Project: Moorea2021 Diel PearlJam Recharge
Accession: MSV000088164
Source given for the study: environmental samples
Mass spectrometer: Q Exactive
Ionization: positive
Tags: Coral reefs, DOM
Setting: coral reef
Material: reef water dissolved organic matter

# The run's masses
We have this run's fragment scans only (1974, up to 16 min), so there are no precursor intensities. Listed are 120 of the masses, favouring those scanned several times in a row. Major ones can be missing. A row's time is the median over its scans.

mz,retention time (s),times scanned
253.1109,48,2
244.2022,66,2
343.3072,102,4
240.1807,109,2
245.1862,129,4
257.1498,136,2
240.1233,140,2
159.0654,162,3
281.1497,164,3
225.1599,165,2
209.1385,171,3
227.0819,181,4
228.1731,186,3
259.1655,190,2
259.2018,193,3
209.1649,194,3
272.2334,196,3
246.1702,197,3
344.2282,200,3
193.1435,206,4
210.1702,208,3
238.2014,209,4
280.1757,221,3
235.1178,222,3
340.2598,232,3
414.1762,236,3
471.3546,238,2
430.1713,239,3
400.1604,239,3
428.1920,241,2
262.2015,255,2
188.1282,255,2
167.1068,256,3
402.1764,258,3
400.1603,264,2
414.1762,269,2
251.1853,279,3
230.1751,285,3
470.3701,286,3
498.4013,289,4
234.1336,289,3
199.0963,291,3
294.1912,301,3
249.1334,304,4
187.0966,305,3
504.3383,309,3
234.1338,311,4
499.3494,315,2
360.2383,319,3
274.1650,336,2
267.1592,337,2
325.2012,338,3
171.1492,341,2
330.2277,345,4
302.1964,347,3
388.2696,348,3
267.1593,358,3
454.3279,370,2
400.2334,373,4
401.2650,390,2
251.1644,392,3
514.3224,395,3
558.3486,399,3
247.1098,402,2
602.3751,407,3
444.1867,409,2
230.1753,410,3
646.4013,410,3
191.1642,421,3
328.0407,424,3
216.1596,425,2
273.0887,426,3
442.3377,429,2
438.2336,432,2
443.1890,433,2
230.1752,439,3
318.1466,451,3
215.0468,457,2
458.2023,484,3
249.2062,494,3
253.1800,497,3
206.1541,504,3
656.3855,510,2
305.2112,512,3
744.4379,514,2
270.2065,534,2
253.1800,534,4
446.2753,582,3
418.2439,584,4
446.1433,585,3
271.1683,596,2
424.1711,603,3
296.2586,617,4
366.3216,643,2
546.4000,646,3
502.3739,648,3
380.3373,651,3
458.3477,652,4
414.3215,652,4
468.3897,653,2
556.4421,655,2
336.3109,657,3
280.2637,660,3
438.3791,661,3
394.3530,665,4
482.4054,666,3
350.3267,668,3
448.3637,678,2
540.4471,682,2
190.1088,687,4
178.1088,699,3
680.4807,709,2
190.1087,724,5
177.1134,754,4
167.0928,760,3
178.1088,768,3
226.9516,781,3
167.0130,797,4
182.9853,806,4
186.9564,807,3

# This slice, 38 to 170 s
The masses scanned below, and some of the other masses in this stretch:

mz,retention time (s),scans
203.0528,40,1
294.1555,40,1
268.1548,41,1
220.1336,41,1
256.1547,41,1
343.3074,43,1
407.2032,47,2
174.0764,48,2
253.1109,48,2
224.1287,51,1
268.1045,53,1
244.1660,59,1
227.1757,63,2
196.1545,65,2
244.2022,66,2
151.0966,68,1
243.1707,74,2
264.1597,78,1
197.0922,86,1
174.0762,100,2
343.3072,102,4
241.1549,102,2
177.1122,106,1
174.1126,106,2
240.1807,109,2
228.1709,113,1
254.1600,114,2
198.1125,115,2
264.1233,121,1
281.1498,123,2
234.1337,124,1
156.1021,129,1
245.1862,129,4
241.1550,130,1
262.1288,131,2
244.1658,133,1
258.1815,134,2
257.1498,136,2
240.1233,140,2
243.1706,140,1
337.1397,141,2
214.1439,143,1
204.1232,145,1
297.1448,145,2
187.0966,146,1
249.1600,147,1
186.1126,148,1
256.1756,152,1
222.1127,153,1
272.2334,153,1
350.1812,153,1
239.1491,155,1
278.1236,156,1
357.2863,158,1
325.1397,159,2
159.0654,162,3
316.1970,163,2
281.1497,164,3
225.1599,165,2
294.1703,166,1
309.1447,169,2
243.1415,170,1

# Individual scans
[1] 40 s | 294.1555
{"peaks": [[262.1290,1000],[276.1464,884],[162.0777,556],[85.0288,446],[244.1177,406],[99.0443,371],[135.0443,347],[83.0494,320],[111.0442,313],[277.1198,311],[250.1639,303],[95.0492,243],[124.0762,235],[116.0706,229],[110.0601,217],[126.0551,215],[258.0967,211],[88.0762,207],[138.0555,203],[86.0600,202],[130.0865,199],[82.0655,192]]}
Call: C12H24NO7+; most likely C12H23NO7 as [M+H]+. No structure assigned. Confidence 0.70.
Peaks:
  82.0655 = C5H8N+
  83.0494 = C5H7O+
  85.0288 = C4H5O2+
  86.0600 = C4H8NO+
  88.0762 = C4H10NO+
  95.0492 = C6H7O+
  99.0443 = C5H7O2+
  110.0601 = C6H8NO+
  111.0442 = C6H7O2+
  116.0706 = C5H10NO2+
  124.0762 = C7H10NO+
  126.0551 = C6H8NO2+
  130.0865 = C6H12NO2+
  135.0443 = C8H7O2+
  138.0555 = C7H8NO2+
  244.1177 = C11H18NO5+
  262.1290 = C11H20NO6+

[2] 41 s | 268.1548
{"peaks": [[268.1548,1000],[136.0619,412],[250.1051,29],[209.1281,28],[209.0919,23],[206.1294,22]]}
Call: Best ion formula, uncertain: C14H22NO4+. A better scan would help confirm this.

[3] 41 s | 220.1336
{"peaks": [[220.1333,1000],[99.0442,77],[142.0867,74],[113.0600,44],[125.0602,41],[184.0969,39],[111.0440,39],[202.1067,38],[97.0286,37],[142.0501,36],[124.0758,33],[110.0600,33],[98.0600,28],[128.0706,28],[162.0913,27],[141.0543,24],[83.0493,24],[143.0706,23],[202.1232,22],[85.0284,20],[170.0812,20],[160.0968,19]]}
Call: C13H18NO2+; most likely C13H17NO2 as [M+H]+. No structure assigned. Confidence 0.76.
Peaks:
  83.0493 = C5H7O+
  85.0284 = C4H5O2+
  97.0286 = C5H5O2+
  98.0600 = C5H8NO+
  99.0442 = C5H7O2+
  110.0600 = C6H8NO+
  111.0440 = C6H7O2+
  113.0600 = C6H9O2+
  124.0758 = C7H10NO+
  125.0602 = C7H9O2+
  128.0706 = C6H10NO2+
  142.0867 = C7H12NO2+
  162.0913 = C10H12NO+
  202.1232 = C13H16NO+
  220.1333 = C13H18NO2+ (precursor)

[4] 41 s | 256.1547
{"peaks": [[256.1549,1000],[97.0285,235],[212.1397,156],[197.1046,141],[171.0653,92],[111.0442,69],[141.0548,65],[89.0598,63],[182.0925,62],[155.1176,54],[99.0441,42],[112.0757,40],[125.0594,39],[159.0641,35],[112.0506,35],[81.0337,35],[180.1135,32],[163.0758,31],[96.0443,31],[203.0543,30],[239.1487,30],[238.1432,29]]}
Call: Best ion formula, uncertain: C13H22NO4+. Confidence 0.54.
Peaks:
  81.0337 = C5H5O+
  89.0598 = C4H9O2+
  96.0443 = C5H6NO+
  97.0285 = C5H5O2+
  99.0441 = C5H7O2+
  111.0442 = C6H7O2+
  112.0757 = C6H10NO+
  125.0594 = C7H9O2+
  141.0548 = C7H9O3+
  163.0758 = C10H11O2+
  171.0653 = C8H11O4+
  197.1046 = C10H15NO3+•
  238.1432 = C13H20NO3+
  256.1549 = C13H22NO4+ (precursor)

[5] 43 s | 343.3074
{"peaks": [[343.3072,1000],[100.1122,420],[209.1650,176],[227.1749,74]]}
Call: Tentatively N,N'-bis(6-aminohexyl)hexanediamide, NCCCCCCNC(=O)CCCCC(=O)NCCCCCCN (C18H38N4O2, [M+H]+). Confidence 0.58.
Possible structures for C18H38N4O2 [M+H]+ (probability):
  N,N'-bis(6-aminohexyl)hexanediamide, NCCCCCCNC(=O)CCCCC(=O)NCCCCCCN: 0.58
  none of these: 0.42
Peaks:
  100.1122 = C6H14N+
  227.1749 = C12H23N2O2+
  343.3072 = C18H39N4O2+ (precursor)

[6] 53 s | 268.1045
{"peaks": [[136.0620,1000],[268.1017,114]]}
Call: Likely Adenosine, Nc1ncnc2c1ncn2C1OC(CO)C(O)C1O (C10H13N5O4, [M+H]+). A better scan would help confirm this. Confidence 0.70.
Possible structures for C10H13N5O4 [M+H]+ (probability):
  Adenosine, Nc1ncnc2c1ncn2C1OC(CO)C(O)C1O: 0.70
  none of these: 0.30
Peaks:
  136.0620 = C5H6N5+ protonated adenine
  268.1017 = C10H14N5O4+ (precursor)

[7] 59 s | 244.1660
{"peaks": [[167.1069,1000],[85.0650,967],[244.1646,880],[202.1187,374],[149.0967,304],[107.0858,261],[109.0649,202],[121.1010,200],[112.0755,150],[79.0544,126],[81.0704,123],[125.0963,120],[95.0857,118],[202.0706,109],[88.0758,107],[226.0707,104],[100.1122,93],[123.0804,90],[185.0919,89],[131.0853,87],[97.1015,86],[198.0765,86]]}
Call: Best ion formula, uncertain: C11H22N3O3+. Confidence 0.75.
Peaks:
  79.0544 = C6H7+
  81.0704 = C6H9+
  85.0650 = C5H9O+
  88.0758 = C4H10NO+
  95.0857 = C7H11+
  97.1015 = C7H13+
  100.1122 = C6H14N+
  107.0858 = C8H11+
  109.0649 = C7H9O+
  112.0755 = C6H10NO+
  121.1010 = C9H13+
  123.0804 = C8H11O+
  125.0963 = C8H13O+
  131.0853 = C10H11+
  149.0967 = C10H13O+
  167.1069 = C10H15O2+
  185.0919 = C8H13N2O3+
  202.1187 = C8H16N3O3+
  244.1646 = C11H22N3O3+ (precursor)

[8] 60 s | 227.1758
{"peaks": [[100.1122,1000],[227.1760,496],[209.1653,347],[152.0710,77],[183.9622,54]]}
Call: Tentatively 1,8-diazacyclotetradecane-2,7-dione, O=C1CCCCC(=O)NCCCCCCN1 (C12H22N2O2, [M+H]+). Confidence 0.62.
Possible structures for C12H22N2O2 [M+H]+ (probability):
  1,8-diazacyclotetradecane-2,7-dione, O=C1CCCCC(=O)NCCCCCCN1: 0.62
  none of these: 0.38
Peaks:
  100.1122 = C6H14N+
  209.1653 = C12H21N2O+
  227.1760 = C12H23N2O2+ (precursor)

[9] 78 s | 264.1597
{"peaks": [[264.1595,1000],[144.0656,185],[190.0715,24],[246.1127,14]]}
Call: Best ion formula, uncertain: C15H22NO3+. A better scan would help confirm this. Confidence 0.87.
Peaks:
  144.0656 = C6H10NO3+
  264.1595 = C15H22NO3+ (precursor)

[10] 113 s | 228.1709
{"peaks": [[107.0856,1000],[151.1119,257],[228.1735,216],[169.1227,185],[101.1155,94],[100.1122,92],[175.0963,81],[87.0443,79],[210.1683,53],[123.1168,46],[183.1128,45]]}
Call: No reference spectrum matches. Candidate ion formulas, none certain: C11H22N3O2+, score 0.52. If C11H22N3O2+: peaks explained: 183.1128 C9H15N2O2+, 169.1227 C10H17O2+, 151.1119 C10H15O+, 123.1168 C9H15+, 107.0856 C8H11+, 100.1122 C6H14N+, 87.0443 C4H7O2+.

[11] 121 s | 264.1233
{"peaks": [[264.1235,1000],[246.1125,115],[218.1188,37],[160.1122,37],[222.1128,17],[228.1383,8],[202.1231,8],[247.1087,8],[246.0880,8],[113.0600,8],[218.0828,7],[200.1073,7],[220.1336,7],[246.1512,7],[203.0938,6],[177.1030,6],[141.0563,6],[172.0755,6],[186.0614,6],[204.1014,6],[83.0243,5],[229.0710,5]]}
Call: C14H18NO4+; most likely C14H17NO4 as [M+H]+. No structure assigned. Confidence 0.86.
Peaks:
  113.0600 = C6H9O2+
  160.1122 = C11H14N+
  172.0755 = C11H10NO+
  200.1073 = C13H14NO+
  202.1231 = C13H16NO+
  204.1014 = C12H14NO2+
  220.1336 = C13H18NO2+
  222.1128 = C12H16NO3+
  246.1125 = C14H16NO3+
  264.1235 = C14H18NO4+ (precursor)

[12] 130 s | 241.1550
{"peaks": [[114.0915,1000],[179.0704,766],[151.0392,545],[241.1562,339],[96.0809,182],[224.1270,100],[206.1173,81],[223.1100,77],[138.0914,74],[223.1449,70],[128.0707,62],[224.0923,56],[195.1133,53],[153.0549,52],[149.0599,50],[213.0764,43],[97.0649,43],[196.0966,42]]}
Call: Ion formula C12H21N2O3+; adduct and structure open.

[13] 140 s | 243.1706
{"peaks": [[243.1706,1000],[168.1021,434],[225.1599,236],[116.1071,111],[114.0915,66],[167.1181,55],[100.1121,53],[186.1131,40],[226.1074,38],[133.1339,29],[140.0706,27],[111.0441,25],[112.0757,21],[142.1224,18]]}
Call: Best ion formula, uncertain: C12H23N2O3+. Confidence 0.84.
Peaks:
  100.1121 = C6H14N+
  111.0441 = C6H7O2+
  112.0757 = C6H10NO+
  114.0915 = C6H12NO+
  116.1071 = C6H14NO+
  133.1339 = C6H17N2O+
  140.0706 = C7H10NO2+
  142.1224 = C8H16NO+
  167.1181 = C9H15N2O+
  168.1021 = C9H14NO2+
  186.1131 = C9H16NO3+
  225.1599 = C12H21N2O2+
  243.1706 = C12H23N2O3+ (precursor)

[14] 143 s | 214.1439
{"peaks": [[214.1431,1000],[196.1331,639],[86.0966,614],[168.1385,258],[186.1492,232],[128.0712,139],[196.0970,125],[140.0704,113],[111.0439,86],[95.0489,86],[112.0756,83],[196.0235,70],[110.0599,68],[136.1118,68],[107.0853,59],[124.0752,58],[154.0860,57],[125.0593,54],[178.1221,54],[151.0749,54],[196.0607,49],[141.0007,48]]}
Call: Ion formula C11H20NO3+; adduct and structure open. Confidence 1.00.
Peaks:
  86.0966 = C5H12N+
  95.0489 = C6H7O+
  107.0853 = C8H11+
  110.0599 = C6H8NO+
  111.0439 = C6H7O2+
  112.0756 = C6H10NO+
  124.0752 = C7H10NO+
  125.0593 = C7H9O2+
  128.0712 = C6H10NO2+
  136.1118 = C9H14N+
  140.0704 = C7H10NO2+
  151.0749 = C9H11O2+
  154.0860 = C8H12NO2+
  168.1385 = C10H18NO+
  178.1221 = C11H16NO+
  186.1492 = C10H20NO2+
  196.1331 = C11H18NO2+
  214.1431 = C11H20NO3+ (precursor)

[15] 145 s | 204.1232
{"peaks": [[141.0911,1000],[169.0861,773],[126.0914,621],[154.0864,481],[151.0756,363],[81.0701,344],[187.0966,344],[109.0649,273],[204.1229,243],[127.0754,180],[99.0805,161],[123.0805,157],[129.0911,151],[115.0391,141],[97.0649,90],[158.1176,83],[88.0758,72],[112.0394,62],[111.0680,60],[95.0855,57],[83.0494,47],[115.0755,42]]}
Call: Ion formula C9H18NO4+; adduct and structure open. Confidence 1.00.
Peaks:
  81.0701 = C6H9+
  83.0494 = C5H7O+
  95.0855 = C7H11+
  97.0649 = C6H9O+
  99.0805 = C6H11O+
  109.0649 = C7H9O+
  115.0391 = C5H7O3+
  115.0755 = C6H11O2+
  123.0805 = C8H11O+
  127.0754 = C7H11O2+
  129.0911 = C7H13O2+
  141.0911 = C8H13O2+
  151.0756 = C9H11O2+
  154.0864 = C8H12NO2+
  158.1176 = C8H16NO2+
  169.0861 = C9H13O3+
  187.0966 = C9H15O4+
  204.1229 = C9H18NO4+ (precursor)

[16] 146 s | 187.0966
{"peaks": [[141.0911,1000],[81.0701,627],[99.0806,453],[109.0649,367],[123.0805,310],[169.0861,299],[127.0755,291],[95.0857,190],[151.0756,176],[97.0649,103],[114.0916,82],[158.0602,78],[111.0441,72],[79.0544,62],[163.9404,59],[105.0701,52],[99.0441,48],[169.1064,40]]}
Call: Ion formula C9H15O4+; adduct and structure open. Confidence 1.00.
Peaks:
  79.0544 = C6H7+
  81.0701 = C6H9+
  95.0857 = C7H11+
  97.0649 = C6H9O+
  99.0441 = C5H7O2+
  99.0806 = C6H11O+
  105.0701 = C8H9+
  109.0649 = C7H9O+
  111.0441 = C6H7O2+
  123.0805 = C8H11O+
  127.0755 = C7H11O2+
  141.0911 = C8H13O2+
  151.0756 = C9H11O2+
  169.0861 = C9H13O3+

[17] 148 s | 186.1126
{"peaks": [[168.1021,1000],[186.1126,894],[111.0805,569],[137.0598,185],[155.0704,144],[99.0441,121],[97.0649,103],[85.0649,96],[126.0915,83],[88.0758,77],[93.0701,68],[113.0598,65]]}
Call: Ion formula C9H16NO3+; adduct and structure open. Confidence 1.00.
Peaks:
  85.0649 = C5H9O+
  88.0758 = C4H10NO+
  93.0701 = C7H9+
  97.0649 = C6H9O+
  99.0441 = C5H7O2+
  111.0805 = C7H11O+
  113.0598 = C6H9O2+
  126.0915 = C7H12NO+
  137.0598 = C8H9O2+
  155.0704 = C8H11O3+
  168.1021 = C9H14NO2+
  186.1126 = C9H16NO3+ (precursor)

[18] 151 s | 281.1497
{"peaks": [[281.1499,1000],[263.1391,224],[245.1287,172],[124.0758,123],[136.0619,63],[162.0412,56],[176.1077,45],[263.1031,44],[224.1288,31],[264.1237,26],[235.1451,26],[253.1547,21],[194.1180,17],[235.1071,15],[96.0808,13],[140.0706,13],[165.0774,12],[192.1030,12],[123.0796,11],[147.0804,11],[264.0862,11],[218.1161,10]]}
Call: Best ion formula, uncertain: C14H21N2O4+. Confidence 0.57.
Peaks:
  96.0808 = C6H10N+
  123.0796 = C8H11O+
  124.0758 = C7H10NO+
  140.0706 = C7H10NO2+
  147.0804 = C10H11O+
  176.1077 = C11H14NO+
  192.1030 = C11H14NO2+
  194.1180 = C11H16NO2+
  224.1288 = C12H18NO3+
  235.1071 = C12H15N2O3+
  235.1451 = C13H19N2O2+
  245.1287 = C14H17N2O2+
  253.1547 = C13H21N2O3+
  263.1391 = C14H19N2O3+
  264.1237 = C14H18NO4+
  281.1499 = C14H21N2O4+ (precursor)

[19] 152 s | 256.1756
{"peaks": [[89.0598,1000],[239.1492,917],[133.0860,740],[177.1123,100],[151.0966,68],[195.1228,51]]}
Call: [M+NH4]+ of C10H22O6: pentaethylene glycol, OCCOCCOCCOCCOCCO. Confidence 0.91. Likely class: Organooxygen compounds.
Possible structures for C10H22O6 [M+NH4]+ (probability):
  pentaethylene glycol, OCCOCCOCCOCCOCCO: 0.91
  none of these: 0.09
Peaks:
  89.0598 = C4H9O2+ (piece *CCOCCO)
  133.0860 = C6H13O3+ (piece *CCOCCOCCO)
  151.0966 = C6H15O4+ (piece *OCCOCCOCCO)
  177.1123 = C8H17O4+ (piece *CCOCCOCCOCCO)
  195.1228 = C8H19O5+ (piece *OCCOCCOCCOCCO)
  239.1492 = C10H23O6+

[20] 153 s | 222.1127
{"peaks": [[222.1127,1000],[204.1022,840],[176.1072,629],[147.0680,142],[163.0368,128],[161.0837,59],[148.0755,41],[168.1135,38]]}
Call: C12H16NO3+; most likely C12H15NO3 as [M+H]+. No structure assigned. Confidence 0.91.
Peaks:
  147.0680 = C9H9NO+•
  148.0755 = C9H10NO+
  176.1072 = C11H14NO+
  204.1022 = C12H14NO2+
  222.1127 = C12H16NO3+ (precursor)

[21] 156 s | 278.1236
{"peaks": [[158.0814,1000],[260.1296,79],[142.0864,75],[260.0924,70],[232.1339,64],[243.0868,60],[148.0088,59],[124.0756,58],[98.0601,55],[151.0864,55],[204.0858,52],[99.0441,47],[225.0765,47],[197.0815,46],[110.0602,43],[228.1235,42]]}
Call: C11H20NO7+; most likely C11H19NO7 as [M+H]+. No structure assigned. Confidence 0.90. Likely class: Carboxylic acids and derivatives.
Peaks:
  98.0601 = C5H8NO+
  99.0441 = C5H7O2+
  110.0602 = C6H8NO+
  124.0756 = C7H10NO+
  142.0864 = C7H12NO2+
  158.0814 = C7H12NO3+
  197.0815 = C10H13O4+
  225.0765 = C11H13O5+
  243.0868 = C11H15O6+

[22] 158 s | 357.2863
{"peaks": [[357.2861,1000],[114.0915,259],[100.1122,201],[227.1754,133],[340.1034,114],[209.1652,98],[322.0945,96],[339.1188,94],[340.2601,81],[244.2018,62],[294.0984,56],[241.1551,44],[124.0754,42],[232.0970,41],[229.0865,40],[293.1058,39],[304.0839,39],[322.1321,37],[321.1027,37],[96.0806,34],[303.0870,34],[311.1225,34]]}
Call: C18H37N4O3+; most likely C18H36N4O3 as [M+H]+. No structure assigned. Confidence 0.90.
Peaks:
  96.0806 = C6H10N+
  100.1122 = C6H14N+
  114.0915 = C6H12NO+
  124.0754 = C7H10NO+
  209.1652 = C12H21N2O+
  227.1754 = C12H23N2O2+
  241.1551 = C12H21N2O3+
  244.2018 = C12H26N3O2+
  340.2601 = C18H34N3O3+
  357.2861 = C18H37N4O3+ (precursor)

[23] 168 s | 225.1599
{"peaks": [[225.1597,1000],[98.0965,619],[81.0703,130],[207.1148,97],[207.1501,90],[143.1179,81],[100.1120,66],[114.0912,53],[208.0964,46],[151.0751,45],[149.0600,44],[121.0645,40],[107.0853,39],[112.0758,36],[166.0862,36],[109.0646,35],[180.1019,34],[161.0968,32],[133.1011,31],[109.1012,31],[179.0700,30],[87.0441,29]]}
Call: Ion formula C12H21N2O2+; adduct and structure open. A better scan would help confirm this. Confidence 0.95.
Peaks:
  81.0703 = C6H9+
  87.0441 = C4H7O2+
  98.0965 = C6H12N+
  100.1120 = C6H14N+
  107.0853 = C8H11+
  109.0646 = C7H9O+
  109.1012 = C8H13+
  112.0758 = C6H10NO+
  114.0912 = C6H12NO+
  121.0645 = C8H9O+
  133.1011 = C10H13+
  143.1179 = C7H15N2O+
  151.0751 = C9H11O2+
  161.0968 = C11H13O+
  166.0862 = C9H12NO2+
  180.1019 = C10H14NO2+
  207.1501 = C12H19N2O+
  225.1597 = C12H21N2O2+ (precursor)

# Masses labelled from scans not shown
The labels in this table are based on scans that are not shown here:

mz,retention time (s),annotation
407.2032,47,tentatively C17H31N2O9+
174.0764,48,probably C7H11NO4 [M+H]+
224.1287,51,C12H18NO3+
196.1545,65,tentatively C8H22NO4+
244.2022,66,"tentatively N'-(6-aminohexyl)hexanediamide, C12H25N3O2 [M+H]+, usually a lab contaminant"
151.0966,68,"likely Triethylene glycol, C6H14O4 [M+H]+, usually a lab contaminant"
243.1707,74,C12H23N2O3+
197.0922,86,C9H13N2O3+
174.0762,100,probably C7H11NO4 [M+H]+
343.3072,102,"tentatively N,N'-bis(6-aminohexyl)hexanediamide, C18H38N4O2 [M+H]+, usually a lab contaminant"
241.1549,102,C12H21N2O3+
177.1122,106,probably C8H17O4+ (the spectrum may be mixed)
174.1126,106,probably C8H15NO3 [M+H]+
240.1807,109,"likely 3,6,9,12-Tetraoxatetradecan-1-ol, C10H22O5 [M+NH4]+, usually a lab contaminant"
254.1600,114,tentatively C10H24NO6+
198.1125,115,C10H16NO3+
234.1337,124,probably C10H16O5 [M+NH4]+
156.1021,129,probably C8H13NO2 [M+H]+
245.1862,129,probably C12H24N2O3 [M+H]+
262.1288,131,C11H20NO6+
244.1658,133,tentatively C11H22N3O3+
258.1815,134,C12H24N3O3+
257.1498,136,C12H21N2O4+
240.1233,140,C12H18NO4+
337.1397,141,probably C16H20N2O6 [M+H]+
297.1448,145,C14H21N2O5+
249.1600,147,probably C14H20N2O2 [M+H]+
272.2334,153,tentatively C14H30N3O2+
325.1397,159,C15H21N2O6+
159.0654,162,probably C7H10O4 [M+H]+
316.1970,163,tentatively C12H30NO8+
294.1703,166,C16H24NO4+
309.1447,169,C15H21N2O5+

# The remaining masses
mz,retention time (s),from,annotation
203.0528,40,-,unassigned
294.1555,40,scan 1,probably C12H23NO7 [M+H]+
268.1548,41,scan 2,tentatively C14H22NO4+
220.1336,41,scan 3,probably C13H17NO2 [M+H]+
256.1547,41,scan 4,tentatively C13H22NO4+
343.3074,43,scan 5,"tentatively N,N'-bis(6-aminohexyl)hexanediamide, C18H38N4O2 [M+H]+, usually a lab contaminant"
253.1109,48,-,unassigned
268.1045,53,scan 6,"likely Adenosine, C10H13N5O4 [M+H]+"
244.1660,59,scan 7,tentatively C11H22N3O3+
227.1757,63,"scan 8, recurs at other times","tentatively 1,8-diazacyclotetradecane-2,7-dione, C12H22N2O2 [M+H]+, usually a lab contaminant (perhaps background, or a peak's tail)"
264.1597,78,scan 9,tentatively C15H22NO3+
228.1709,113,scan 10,unassigned
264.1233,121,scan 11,probably C14H17NO4 [M+H]+
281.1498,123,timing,probably [M+NH4]+ of the molecule that gives 264.1233 (C14H17NO4)
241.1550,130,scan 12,probably C12H21N2O3+
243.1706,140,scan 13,tentatively C12H23N2O3+
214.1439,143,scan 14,C11H20NO3+
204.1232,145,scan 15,C9H18NO4+
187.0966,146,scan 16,C9H15O4+
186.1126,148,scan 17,C9H16NO3+
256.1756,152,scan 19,"pentaethylene glycol, C10H22O6 [M+NH4]+, usually a lab contaminant"
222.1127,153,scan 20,probably C12H15NO3 [M+H]+
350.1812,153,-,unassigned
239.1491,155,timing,"probably [M+H]+ of the molecule that gives 256.1756 (pentaethylene glycol), usually a lab contaminant"
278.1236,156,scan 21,probably C11H19NO7 [M+H]+
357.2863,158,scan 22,probably C18H36N4O3 [M+H]+
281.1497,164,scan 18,tentatively C14H21N2O4+
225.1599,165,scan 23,probably C12H21N2O2+
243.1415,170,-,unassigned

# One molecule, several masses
- At 121 s, 2 masses probably come from one molecule, C14H17NO4: 264.1233 [M+H]+ and 281.1498 [M+NH4]+.
- At 152 s, 2 masses probably come from one molecule, pentaethylene glycol (C10H22O6), usually a lab contaminant: 256.1756 [M+NH4]+ and 239.1491 [M+H]+.